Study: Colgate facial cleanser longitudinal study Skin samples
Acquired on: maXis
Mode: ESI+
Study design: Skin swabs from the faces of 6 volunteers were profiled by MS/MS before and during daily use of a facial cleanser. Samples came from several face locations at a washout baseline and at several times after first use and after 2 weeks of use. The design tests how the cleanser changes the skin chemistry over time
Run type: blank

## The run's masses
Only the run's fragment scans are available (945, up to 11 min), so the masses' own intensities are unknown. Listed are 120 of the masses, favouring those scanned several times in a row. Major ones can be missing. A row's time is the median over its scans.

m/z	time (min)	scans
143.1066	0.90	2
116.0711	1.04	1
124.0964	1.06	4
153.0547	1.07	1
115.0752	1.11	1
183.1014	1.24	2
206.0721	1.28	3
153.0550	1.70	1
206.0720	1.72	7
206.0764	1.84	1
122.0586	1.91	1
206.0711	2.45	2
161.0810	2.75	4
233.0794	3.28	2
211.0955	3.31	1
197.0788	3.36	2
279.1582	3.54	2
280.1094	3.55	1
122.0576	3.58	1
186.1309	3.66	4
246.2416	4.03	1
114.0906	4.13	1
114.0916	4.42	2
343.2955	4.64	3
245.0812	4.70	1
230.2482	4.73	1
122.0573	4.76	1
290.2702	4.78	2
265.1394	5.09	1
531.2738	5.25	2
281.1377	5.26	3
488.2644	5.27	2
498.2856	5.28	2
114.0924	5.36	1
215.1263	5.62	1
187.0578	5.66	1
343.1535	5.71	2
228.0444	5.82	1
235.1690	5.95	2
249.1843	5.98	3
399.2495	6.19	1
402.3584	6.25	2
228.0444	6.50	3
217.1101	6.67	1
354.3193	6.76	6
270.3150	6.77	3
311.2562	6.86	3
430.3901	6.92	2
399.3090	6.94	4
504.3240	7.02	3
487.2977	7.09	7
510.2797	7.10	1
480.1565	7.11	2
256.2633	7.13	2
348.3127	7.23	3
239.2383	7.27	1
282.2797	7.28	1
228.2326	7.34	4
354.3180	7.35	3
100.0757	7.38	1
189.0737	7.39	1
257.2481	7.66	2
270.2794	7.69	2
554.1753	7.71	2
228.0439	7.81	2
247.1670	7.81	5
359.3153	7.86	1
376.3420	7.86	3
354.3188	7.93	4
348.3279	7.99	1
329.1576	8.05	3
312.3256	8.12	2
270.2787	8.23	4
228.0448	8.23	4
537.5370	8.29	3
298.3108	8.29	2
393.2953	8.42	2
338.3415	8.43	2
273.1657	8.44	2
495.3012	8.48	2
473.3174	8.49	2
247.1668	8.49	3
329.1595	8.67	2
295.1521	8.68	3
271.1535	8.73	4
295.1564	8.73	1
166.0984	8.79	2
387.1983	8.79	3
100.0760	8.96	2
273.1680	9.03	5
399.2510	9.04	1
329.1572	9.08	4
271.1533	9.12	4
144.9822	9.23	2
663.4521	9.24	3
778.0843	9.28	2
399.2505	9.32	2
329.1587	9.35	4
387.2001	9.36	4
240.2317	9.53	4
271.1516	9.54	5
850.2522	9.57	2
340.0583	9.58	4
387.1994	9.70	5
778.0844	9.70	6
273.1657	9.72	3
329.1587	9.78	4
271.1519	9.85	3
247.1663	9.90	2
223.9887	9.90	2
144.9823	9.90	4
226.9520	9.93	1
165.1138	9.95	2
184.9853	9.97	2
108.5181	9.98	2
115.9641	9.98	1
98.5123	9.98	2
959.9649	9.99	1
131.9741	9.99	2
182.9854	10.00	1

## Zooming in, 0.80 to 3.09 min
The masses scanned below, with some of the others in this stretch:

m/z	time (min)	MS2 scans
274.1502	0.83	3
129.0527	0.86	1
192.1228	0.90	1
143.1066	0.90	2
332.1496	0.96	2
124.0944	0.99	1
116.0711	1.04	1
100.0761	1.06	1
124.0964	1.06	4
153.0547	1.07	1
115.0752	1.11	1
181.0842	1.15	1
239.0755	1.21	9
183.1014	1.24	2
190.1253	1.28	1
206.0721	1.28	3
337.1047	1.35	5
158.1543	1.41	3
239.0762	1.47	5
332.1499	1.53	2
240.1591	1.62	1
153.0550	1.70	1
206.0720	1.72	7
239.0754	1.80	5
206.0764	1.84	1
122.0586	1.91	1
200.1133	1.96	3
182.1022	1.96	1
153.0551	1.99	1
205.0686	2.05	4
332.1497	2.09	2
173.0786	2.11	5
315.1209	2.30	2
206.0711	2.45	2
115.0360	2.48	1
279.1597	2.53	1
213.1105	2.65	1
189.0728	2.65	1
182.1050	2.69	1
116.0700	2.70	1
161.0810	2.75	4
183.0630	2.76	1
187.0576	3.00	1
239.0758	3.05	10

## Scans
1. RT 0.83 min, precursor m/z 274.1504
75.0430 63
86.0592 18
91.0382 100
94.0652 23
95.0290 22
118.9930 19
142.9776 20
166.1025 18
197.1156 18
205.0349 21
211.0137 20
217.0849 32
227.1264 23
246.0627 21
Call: Low-mass fragments fit 94.0652 C6H8N+, 86.0592 C4H8NO+, 75.0430 C3H7O2+.

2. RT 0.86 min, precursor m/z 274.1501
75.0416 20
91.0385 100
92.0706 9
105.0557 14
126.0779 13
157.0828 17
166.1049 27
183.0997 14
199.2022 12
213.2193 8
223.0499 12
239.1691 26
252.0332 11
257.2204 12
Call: Low-mass fragments fit 92.0706 C3H10NO2+.

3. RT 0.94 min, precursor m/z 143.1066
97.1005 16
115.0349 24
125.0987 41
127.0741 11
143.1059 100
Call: Ion C8H15O2+, likely [M+H]+ of C8H14O2; structure open.

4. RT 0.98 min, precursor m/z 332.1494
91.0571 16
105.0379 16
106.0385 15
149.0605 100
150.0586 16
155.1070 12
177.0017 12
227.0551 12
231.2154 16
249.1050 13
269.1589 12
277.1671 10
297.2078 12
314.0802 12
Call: Tentative composition C18H22NO5+. Much of the strong signal is not assigned to this ion.

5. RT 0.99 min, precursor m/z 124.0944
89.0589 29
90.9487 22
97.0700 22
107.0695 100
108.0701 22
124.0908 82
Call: Low-mass fragments fit 107.0695 C4H11O3+.

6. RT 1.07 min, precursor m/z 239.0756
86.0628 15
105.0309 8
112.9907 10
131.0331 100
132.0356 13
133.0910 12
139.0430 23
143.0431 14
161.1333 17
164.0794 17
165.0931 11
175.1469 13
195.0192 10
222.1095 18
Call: No confident match or formula.

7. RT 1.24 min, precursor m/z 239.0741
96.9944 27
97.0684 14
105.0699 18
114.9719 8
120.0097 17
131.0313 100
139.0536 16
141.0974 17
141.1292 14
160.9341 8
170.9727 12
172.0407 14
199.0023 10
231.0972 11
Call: Losses from the precursor: H3PO4 to 141.0974. Low-mass fragments fit 105.0699 C8H9+.

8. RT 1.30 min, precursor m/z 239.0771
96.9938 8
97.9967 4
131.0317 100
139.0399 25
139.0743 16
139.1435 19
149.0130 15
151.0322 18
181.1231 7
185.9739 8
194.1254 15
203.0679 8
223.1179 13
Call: Ranked ion formulas (unconfirmed): C9H11N4O4+ 0.14.

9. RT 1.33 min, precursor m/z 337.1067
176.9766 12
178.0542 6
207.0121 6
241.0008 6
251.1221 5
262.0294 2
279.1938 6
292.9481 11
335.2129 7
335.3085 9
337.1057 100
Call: Tentative composition C18H18NaO5+. This ion alone may not settle the call.

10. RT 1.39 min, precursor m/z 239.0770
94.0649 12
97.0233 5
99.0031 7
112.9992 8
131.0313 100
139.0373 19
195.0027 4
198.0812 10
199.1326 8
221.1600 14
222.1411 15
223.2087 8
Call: Ranked ion formulas (unconfirmed): C9H11N4O4+ 0.65. The first would be C9H10N4O4 as [M+H]+. Under C9H11N4O4+: assigned ions: 112.9992 C3HN2O3+, 94.0649 C6H8N+.

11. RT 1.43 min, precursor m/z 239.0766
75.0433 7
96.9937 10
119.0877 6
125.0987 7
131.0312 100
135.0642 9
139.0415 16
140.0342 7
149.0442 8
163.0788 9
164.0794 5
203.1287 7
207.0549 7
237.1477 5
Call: Ranked ion formulas (unconfirmed): C9H11N4O4+ 0.25. Low-mass fragments fit 140.0342 C6H6NO3+, 75.0433 C3H7O2+.

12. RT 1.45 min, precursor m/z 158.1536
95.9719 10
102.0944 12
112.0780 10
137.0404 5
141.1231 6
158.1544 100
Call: Tentative composition C9H20NO+.

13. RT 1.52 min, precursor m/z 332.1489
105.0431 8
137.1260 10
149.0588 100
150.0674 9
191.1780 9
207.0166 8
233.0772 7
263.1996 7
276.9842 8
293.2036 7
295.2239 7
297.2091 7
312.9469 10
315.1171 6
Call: Tentative composition C18H22NO5+. A better scan would help confirm this. Estimated probability 0.88.
Assigned peaks:
- 149.0588 = C9H9O2+ (loss of C9H13NO3)

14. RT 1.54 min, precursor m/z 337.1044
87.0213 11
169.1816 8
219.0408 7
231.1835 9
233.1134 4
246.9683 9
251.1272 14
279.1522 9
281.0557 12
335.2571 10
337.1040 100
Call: Tentative composition C18H18NaO5+.

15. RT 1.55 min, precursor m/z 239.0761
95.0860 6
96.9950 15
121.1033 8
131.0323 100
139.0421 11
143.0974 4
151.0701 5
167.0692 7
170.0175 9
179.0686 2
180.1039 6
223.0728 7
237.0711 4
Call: Ranked ion formulas (unconfirmed): C9H11N4O4+ 0.10.

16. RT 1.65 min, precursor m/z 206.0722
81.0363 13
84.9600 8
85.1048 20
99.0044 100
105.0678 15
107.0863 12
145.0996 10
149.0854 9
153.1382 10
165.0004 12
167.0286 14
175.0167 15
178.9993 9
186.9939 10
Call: Unassigned.

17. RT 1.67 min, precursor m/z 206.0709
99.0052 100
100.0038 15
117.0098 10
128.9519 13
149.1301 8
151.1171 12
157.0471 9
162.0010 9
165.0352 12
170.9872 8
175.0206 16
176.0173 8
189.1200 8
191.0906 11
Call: Tentative composition C6H14NaO6+. The selected precursor is its M+1 isotope peak. Estimated probability 0.68.

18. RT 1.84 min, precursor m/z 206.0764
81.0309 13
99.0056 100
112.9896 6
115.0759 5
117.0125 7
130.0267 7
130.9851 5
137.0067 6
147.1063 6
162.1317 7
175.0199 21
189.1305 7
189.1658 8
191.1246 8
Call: Ranked ion formulas (unconfirmed): C6H12N3O5+ 0.09.

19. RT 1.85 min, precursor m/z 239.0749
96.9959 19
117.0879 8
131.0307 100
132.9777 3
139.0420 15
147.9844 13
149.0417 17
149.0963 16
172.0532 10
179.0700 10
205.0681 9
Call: Tentative composition C10H9F2N4O+. A better scan would help confirm this. Estimated probability 0.68.
Assigned peaks:
- 131.0307 = C6H5F2O+ (loss of C4H4N4)

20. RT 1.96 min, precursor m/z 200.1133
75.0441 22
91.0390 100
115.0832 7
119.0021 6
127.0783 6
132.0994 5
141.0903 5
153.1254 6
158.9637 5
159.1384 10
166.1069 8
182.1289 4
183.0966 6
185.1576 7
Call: Ion C6H18NO6+, likely [M+NH4]+ of C6H14O6; structure open. A better scan would help confirm this. Estimated probability 0.84.
Assigned peaks:
- 75.0441 = C3H7O2+
- 91.0390 = C3H7O3+
Possible structures for C6H14O6 [M+NH4]+ (probability):
- dimethoxymethylperoxy(dimethoxy)methane, COC(OC)OOC(OC)OC (13%)
- 2-hydroperoxy-2-(2-hydroperoxypropan-2-ylperoxy)propane, CC(C)(OO)OOC(C)(C)OO (10%)
- not listed (77%)

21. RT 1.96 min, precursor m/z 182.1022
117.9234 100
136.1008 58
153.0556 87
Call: The ion is C6H16NO5+. This ion alone may not settle the call. Much of the strong signal is not assigned to this ion.

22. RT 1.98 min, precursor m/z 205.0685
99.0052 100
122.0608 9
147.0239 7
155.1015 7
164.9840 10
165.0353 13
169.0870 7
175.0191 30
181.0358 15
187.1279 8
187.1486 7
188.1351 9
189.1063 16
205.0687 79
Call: Ion C6H14NaO6+, likely [M+Na]+ of C6H14O6; structure open. This ion alone may not settle the call. Estimated probability 0.90.
Assigned peaks:
- 99.0052 = C2H4NaO3+ (loss of C4H10O3)
- 205.0687 = C6H14NaO6+ precursor

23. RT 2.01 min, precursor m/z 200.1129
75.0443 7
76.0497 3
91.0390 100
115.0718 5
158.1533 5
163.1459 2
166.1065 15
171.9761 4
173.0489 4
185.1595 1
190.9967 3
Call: Ion C6H18NO6+, likely [M+NH4]+ of C6H14O6; structure open. Estimated probability 0.95.
Assigned peaks:
- 75.0443 = C3H7O2+
- 91.0390 = C3H7O3+

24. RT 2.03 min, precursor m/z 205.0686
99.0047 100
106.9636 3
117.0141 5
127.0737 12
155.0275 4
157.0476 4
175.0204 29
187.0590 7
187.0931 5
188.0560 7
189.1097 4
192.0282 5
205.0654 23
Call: Ion C6H14NaO6+, likely [M+Na]+ of C6H14O6; structure open. This ion alone may not settle the call. Estimated probability 0.89.
Assigned peaks:
- 99.0047 = C2H4NaO3+ (loss of C4H10O3)
- 127.0737 = C5H12NaO2+ (loss of CH2O4)
- 175.0204 = C4H8NaO6+ (loss of C2H6)
- 187.0590 = C6H12NaO5+ (loss of H2O)

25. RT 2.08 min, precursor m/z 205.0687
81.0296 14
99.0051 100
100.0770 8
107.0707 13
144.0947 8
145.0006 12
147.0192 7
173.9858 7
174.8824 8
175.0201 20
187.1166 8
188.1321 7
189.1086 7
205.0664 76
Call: Ion C6H14NaO6+, likely [M+Na]+ of C6H14O6; structure open. This ion alone may not settle the call. Estimated probability 0.75.
Assigned peaks:
- 99.0051 = C2H4NaO3+ (loss of C4H10O3)
- 107.0707 = C4H11O3+ (loss of C2H3NaO3)
- 175.0201 = C4H8NaO6+ (loss of C2H6)
- 205.0664 = C6H14NaO6+ precursor

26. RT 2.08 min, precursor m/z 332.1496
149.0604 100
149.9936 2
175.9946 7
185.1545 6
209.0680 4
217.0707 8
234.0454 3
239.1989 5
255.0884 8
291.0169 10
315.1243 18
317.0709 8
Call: Tentative composition C18H22NO5+. Estimated probability 0.79.
Assigned peaks:
- 149.0604 = C9H9O2+ (loss of C9H13NO3)
- 315.1243 = C18H19O5+ (loss of NH3)

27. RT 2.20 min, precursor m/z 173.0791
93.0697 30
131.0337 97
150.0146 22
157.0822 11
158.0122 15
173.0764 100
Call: Ranked ion formulas (unconfirmed): C8H13O4+ 0.13. Low-mass fragments fit 93.0697 C7H9+.

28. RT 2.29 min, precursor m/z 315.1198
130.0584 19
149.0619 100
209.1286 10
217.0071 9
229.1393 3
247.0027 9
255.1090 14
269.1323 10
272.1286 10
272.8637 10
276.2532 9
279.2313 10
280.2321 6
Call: Tentative composition C18H19O5+. A better scan would help confirm this. Much of the strong signal is not assigned to this ion.

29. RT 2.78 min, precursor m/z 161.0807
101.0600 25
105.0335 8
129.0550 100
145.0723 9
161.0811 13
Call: Ion C7H13O4+, likely [M+H]+ of C7H12O4; structure open. Estimated probability 0.99.
Assigned peaks:
- 101.0600 = C5H9O2+ (loss of C2H4O2)
- 129.0550 = C6H9O3+ (loss of CH4O)
- 161.0811 = C7H13O4+ precursor
Possible structures for C7H12O4 [M+H]+ (probability):
- Dimethyl glutarate, COC(=O)CCCC(=O)OC (12%)
- dimethyl 2-methylbutanedioate, COC(=O)CC(C)C(=O)OC (5%)
- not listed (83%)

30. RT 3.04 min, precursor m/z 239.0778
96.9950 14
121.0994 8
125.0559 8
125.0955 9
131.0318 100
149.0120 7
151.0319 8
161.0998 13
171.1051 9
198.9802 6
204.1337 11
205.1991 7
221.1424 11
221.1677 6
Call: Ranked ion formulas (unconfirmed): C9H11N4O4+ 0.09.

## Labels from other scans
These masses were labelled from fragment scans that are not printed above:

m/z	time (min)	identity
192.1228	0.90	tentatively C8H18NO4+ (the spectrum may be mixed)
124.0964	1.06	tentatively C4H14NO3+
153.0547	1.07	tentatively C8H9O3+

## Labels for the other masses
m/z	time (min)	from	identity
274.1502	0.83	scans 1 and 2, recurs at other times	no label (perhaps background, or a peak's tail)
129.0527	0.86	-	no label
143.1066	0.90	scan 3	probably C8H14O2 [M+H]+
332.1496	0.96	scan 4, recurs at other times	tentatively C18H22NO5+ (the spectrum may be mixed) (perhaps background, or a peak's tail)
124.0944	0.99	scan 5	no label
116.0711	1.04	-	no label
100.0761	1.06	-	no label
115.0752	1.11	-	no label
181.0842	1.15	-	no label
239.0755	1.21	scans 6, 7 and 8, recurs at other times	no label (perhaps background, or a peak's tail)
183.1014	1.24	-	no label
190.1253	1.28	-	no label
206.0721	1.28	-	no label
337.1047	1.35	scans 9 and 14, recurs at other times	tentatively C18H18NaO5+ (perhaps background, or a peak's tail)
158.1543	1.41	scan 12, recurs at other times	tentatively C9H20NO+ (perhaps background, or a peak's tail)
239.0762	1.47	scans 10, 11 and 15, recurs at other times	no label (perhaps background, or a peak's tail)
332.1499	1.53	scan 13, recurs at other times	tentatively C18H22NO5+ (perhaps background, or a peak's tail)
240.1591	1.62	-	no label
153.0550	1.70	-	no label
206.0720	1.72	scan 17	perhaps an isotope peak of C6H14NaO6+
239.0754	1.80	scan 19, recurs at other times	tentatively C10H9F2N4O+ (perhaps background, or a peak's tail)
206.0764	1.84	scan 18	no label
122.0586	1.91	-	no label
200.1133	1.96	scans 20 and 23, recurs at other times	probably C6H14O6 [M+NH4]+ (perhaps background, or a peak's tail)
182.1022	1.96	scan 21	probably C6H16NO5+ (the spectrum may be mixed)
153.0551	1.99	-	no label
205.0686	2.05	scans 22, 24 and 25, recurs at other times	probably C6H14O6 [M+Na]+ (perhaps background, or a peak's tail)
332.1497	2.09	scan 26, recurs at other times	tentatively C18H22NO5+ (perhaps background, or a peak's tail)
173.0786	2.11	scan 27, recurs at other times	no label (perhaps background, or a peak's tail)
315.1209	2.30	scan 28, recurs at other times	tentatively C18H19O5+ (the spectrum may be mixed) (perhaps background, or a peak's tail)
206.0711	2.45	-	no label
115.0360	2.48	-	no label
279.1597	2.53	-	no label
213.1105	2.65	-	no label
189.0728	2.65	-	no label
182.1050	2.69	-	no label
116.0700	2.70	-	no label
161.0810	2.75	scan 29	probably C7H12O4 [M+H]+
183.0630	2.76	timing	probably [M+Na]+ of the molecule that gives 161.0810 (C7H12O4)
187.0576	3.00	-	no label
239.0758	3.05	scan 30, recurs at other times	no label (perhaps background, or a peak's tail)

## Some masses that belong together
- At 2.75 min, 2 masses probably come from one molecule, C7H12O4: 161.0810 [M+H]+ and 183.0630 [M+Na]+.